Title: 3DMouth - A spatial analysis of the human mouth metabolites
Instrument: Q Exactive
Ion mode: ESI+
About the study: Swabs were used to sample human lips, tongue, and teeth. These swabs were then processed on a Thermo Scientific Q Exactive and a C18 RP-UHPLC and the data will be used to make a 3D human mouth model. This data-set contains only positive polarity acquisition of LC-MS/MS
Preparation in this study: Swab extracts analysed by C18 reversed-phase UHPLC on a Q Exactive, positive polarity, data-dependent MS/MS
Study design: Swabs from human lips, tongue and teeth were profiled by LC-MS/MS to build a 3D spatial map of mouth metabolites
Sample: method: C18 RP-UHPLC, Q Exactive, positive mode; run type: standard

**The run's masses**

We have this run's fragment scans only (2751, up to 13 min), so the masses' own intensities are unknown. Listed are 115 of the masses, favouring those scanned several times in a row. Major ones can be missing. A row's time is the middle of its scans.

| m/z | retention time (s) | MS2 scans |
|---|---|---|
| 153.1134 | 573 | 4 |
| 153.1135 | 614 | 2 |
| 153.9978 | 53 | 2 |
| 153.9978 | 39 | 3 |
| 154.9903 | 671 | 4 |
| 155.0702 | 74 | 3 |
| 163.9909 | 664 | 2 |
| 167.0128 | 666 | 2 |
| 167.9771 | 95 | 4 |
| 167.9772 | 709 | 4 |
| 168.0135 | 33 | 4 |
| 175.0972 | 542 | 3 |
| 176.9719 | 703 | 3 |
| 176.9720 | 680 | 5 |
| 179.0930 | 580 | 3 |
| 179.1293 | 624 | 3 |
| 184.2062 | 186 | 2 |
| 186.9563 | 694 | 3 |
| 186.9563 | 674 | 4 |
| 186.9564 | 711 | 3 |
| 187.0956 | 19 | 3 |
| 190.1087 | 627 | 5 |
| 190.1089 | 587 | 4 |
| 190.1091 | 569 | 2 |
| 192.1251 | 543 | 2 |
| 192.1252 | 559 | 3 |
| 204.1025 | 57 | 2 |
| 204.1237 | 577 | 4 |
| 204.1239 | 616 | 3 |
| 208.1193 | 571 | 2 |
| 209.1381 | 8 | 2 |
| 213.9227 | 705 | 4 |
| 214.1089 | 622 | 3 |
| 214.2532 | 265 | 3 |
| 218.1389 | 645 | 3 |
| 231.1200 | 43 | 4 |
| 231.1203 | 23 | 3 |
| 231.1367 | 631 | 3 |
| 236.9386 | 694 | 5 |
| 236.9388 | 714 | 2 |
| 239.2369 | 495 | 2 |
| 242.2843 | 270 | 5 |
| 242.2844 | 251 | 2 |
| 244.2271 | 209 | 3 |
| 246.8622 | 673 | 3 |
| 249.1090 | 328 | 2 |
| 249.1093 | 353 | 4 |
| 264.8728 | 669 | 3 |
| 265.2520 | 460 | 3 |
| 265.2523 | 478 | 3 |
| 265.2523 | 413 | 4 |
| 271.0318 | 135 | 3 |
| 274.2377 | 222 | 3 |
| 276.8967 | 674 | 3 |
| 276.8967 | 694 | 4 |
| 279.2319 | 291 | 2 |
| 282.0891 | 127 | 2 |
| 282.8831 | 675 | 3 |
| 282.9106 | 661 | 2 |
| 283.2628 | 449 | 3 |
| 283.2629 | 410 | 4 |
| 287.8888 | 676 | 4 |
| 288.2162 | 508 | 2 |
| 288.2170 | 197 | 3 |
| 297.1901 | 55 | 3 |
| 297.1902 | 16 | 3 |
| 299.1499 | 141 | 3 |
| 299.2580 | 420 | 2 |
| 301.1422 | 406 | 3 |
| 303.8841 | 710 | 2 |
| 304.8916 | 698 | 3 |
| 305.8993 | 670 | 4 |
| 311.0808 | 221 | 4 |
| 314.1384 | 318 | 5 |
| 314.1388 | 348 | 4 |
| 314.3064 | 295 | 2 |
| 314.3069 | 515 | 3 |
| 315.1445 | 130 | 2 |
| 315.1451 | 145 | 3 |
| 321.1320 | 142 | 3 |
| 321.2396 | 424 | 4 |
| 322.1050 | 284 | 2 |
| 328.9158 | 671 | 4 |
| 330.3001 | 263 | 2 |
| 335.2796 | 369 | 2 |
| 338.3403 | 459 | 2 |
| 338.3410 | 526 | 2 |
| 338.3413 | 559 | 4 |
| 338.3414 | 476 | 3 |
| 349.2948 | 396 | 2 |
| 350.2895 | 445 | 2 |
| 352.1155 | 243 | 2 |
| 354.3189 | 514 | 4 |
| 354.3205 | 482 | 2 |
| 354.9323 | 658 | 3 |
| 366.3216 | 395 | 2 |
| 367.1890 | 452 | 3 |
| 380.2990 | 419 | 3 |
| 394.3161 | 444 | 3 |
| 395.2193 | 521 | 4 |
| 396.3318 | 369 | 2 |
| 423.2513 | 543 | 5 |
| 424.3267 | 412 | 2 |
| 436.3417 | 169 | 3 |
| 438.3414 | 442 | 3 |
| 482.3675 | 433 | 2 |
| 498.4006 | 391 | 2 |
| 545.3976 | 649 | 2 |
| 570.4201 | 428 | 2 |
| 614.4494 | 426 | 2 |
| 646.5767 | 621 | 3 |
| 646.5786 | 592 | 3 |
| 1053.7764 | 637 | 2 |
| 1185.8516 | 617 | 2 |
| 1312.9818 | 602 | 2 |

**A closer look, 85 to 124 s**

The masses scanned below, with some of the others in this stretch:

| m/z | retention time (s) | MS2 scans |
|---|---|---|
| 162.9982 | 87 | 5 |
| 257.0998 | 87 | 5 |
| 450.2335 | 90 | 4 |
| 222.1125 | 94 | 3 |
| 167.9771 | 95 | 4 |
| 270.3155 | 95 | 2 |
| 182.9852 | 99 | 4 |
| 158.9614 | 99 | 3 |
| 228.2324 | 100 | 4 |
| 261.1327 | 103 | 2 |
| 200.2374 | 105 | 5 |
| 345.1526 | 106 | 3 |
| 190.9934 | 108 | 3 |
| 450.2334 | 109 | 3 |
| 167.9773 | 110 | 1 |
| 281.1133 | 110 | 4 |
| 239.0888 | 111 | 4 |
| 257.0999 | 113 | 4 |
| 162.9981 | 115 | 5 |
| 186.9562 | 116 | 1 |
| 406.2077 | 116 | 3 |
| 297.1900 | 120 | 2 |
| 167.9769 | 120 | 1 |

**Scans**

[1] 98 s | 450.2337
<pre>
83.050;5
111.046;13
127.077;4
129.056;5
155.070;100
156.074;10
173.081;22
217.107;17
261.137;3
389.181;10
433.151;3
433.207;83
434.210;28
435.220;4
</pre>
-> Likely 1,4,7,14,17,20-hexaoxacyclohexacosane-8,13,21,26-tetrone, O=C1CCCCC(=O)OCCOCCOC(=O)CCCCC(=O)OCCOCCO1 (C20H32O10, [M+NH4]+). (p = 0.74). Class: Carboxylic acids and derivatives.
Chance of each structure for C20H32O10 [M+NH4]+:
  1,4,7,14,17,20-hexaoxacyclohexacosane-8,13,21,26-tetrone, O=C1CCCCC(=O)OCCOCCOC(=O)CCCCC(=O)OCCOCCO1 74%
  other 26%
Fragment ions:
  83.050 C5H7O+
  111.046 C6H7O2+
  129.056 C6H9O3+
  173.081 C8H13O4+
  217.107 C10H17O5+
  389.181 C18H29O9+ loss of C2H7NO
  433.207 C20H33O10+ loss of NH3

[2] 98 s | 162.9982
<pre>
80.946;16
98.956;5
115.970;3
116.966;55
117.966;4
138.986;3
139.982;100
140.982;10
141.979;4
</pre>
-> Likely inorganic or metal-containing ion. (p = 0.80)

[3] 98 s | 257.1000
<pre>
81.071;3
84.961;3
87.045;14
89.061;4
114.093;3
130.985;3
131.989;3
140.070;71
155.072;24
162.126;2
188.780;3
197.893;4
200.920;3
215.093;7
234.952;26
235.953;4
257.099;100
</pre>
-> Tentative composition C10H18NaO6+. This ion alone may not settle the call.

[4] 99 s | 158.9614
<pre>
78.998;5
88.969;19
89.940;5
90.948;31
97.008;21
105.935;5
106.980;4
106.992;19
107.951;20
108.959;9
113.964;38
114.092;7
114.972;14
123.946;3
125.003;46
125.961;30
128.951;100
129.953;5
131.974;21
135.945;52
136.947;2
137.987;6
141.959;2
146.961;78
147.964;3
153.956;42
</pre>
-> Likely salt cluster ion. (p = 0.80)

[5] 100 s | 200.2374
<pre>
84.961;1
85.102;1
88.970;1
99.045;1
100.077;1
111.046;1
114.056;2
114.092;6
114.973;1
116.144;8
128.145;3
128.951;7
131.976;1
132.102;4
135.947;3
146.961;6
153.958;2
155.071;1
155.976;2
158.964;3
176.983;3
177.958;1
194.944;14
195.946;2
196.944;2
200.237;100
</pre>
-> Tentative composition C13H30N+. A better scan would help confirm this.

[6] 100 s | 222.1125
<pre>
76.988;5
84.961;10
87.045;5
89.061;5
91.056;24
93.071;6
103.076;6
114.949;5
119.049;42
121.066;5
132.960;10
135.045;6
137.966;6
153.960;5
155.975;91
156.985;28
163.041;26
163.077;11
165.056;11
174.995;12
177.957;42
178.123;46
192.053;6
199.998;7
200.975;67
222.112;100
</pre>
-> Composition C12H16NO3+; not identified further. A better scan would help confirm this. Some main peaks are unassigned, so the spectrum may be mixed.

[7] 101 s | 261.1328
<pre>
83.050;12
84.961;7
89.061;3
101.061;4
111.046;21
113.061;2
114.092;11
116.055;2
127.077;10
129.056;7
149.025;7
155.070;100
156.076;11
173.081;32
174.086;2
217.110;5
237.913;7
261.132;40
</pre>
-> Probably not a sample metabolite as such: magnesium adduct ion, MgC12H19N3O2+. (p = 0.65)

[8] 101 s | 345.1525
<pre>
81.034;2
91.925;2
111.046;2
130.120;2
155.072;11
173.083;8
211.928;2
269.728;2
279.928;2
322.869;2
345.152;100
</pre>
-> Tentative composition C14H26NaO8+. This ion alone may not settle the call.

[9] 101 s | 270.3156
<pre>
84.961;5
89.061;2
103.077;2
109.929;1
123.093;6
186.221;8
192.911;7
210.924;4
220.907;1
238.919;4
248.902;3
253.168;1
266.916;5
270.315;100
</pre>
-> Tentative composition C18H40N+. A better scan would help confirm this.

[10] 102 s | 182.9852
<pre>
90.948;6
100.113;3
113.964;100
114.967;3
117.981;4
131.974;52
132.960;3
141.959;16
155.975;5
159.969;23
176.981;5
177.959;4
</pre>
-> Likely inorganic or metal-containing ion. (p = 0.80)

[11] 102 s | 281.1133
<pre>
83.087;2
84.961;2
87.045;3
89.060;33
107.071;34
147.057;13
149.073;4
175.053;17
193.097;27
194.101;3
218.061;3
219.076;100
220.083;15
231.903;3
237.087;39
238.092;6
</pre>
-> Fragments with one fitting formula: 107.071 C4H11O3+, 89.060 C4H9O2+. Commonly read as 89.060 (polyethylene glycol unit), though other structures fit. No confident formula. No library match.

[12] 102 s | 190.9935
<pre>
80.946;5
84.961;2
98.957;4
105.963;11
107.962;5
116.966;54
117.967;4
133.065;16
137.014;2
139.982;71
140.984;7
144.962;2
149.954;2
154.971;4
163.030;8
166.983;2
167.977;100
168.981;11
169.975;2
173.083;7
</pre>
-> Likely inorganic or metal-containing ion. (p = 0.80)

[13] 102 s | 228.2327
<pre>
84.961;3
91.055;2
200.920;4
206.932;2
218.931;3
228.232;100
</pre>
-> Tentative composition C14H30NO+. A better scan would help confirm this.

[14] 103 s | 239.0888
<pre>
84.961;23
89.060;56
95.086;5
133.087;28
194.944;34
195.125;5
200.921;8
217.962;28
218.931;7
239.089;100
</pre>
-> Composition C10H16NaO5+; not identified further. This ion alone may not settle the call.

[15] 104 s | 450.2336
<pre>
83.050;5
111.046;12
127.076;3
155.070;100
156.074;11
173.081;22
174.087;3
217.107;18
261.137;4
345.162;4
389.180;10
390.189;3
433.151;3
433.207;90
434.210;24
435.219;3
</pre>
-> Likely 1,4,7,14,17,20-hexaoxacyclohexacosane-8,13,21,26-tetrone, O=C1CCCCC(=O)OCCOCCOC(=O)CCCCC(=O)OCCOCCO1 (C20H32O10, [M+NH4]+). (p = 0.74). Class: Carboxylic acids and derivatives.
Chance of each structure for C20H32O10 [M+NH4]+:
  1,4,7,14,17,20-hexaoxacyclohexacosane-8,13,21,26-tetrone, O=C1CCCCC(=O)OCCOCCOC(=O)CCCCC(=O)OCCOCCO1 74%
  other 26%
Fragment ions:
  83.050 C5H7O+
  111.046 C6H7O2+
  173.081 C8H13O4+
  217.107 C10H17O5+
  433.207 C20H33O10+ loss of NH3

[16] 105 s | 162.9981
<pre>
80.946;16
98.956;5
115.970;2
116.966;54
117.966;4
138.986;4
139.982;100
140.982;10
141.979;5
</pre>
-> Likely inorganic or metal-containing ion. (p = 0.80)

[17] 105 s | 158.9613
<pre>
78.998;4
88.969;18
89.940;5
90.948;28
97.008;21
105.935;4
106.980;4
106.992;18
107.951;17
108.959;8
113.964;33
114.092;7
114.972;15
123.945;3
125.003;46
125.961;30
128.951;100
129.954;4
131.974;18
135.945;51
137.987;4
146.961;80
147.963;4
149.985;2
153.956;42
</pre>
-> Likely salt cluster ion. (p = 0.80)

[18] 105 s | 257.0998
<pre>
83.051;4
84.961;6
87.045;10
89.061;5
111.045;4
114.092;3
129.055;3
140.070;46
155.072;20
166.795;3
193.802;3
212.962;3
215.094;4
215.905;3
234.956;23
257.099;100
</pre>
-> Tentative composition C10H18NaO6+. This ion alone may not settle the call.

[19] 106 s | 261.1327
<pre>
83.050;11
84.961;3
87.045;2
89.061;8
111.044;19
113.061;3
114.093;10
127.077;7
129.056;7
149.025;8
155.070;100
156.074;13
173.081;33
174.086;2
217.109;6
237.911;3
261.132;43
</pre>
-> Probably not a sample metabolite as such: magnesium adduct ion, MgC12H19N3O2+. (p = 0.65)

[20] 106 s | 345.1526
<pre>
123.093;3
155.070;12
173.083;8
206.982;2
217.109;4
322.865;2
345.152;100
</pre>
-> Tentative composition C14H26NaO8+. This ion alone may not settle the call. (p = 0.68).
Fragment ions:
  217.109 C10H17O5+
  345.152 precursor

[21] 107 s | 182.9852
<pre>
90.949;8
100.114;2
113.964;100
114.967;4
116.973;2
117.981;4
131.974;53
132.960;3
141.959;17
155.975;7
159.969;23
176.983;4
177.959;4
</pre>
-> Likely inorganic or metal-containing ion. (p = 0.80)

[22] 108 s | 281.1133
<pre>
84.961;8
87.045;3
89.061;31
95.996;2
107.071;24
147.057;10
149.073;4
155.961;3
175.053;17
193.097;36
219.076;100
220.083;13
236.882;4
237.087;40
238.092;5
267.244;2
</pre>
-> Fragments with one fitting formula: 107.071 C4H11O3+, 89.061 C4H9O2+. Commonly read as 89.061 (polyethylene glycol unit), though other structures fit. Formula candidates: C13H17N2O5+, score 0.35. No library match.

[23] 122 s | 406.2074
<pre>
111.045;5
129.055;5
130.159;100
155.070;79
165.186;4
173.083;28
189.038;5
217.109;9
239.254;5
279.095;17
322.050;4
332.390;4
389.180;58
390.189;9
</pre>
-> Composition C18H32NO9+; not identified further. (p = 0.95). Class: Carboxylic acids and derivatives.
Fragment ions:
  111.045 C6H7O2+
  129.055 C6H9O3+
  173.083 C11H11NO+•
  217.109 C10H17O5+

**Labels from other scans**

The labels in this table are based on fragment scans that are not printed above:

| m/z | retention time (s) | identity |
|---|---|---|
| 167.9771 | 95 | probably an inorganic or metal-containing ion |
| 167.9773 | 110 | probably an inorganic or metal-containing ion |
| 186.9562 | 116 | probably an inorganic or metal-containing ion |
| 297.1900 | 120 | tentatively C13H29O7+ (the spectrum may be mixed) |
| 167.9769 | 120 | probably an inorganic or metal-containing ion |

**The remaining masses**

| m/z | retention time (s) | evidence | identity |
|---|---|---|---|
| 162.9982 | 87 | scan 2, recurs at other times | probably an inorganic or metal-containing ion (perhaps background, or a peak's tail) |
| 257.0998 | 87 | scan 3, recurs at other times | tentatively C10H18NaO6+ (perhaps background, or a peak's tail) |
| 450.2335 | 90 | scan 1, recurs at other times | likely 1,4,7,14,17,20-hexaoxacyclohexacosane-8,13,21,26-tetrone, C20H32O10 [M+NH4]+, usually a lab contaminant (perhaps background, or a peak's tail) |
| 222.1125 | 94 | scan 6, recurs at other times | probably C12H16NO3+ (the spectrum may be mixed) (perhaps background, or a peak's tail) |
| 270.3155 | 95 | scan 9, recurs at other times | tentatively C18H40N+ (perhaps background, or a peak's tail) |
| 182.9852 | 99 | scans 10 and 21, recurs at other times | probably an inorganic or metal-containing ion (perhaps background, or a peak's tail) |
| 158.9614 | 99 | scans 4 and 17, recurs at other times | probably a salt cluster ion (perhaps background, or a peak's tail) |
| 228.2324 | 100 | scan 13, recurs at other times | tentatively C14H30NO+ (perhaps background, or a peak's tail) |
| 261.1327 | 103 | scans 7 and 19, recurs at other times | probably a magnesium adduct ion (perhaps background, or a peak's tail) |
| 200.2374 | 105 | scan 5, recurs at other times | tentatively C13H30N+ (perhaps background, or a peak's tail) |
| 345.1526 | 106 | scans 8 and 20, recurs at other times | tentatively C14H26NaO8+ (perhaps background, or a peak's tail) |
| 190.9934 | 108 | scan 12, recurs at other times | probably an inorganic or metal-containing ion (perhaps background, or a peak's tail) |
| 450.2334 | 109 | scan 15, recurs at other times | likely 1,4,7,14,17,20-hexaoxacyclohexacosane-8,13,21,26-tetrone, C20H32O10 [M+NH4]+, usually a lab contaminant (perhaps background, or a peak's tail) |
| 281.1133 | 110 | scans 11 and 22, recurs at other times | unlabelled (perhaps background, or a peak's tail) |
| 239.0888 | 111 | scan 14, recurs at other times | probably C10H16NaO5+ (perhaps background, or a peak's tail) |
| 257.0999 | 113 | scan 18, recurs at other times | tentatively C10H18NaO6+ (perhaps background, or a peak's tail) |
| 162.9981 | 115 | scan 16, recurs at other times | probably an inorganic or metal-containing ion (perhaps background, or a peak's tail) |
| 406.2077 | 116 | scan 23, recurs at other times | C18H32NO9+ (perhaps background, or a peak's tail) |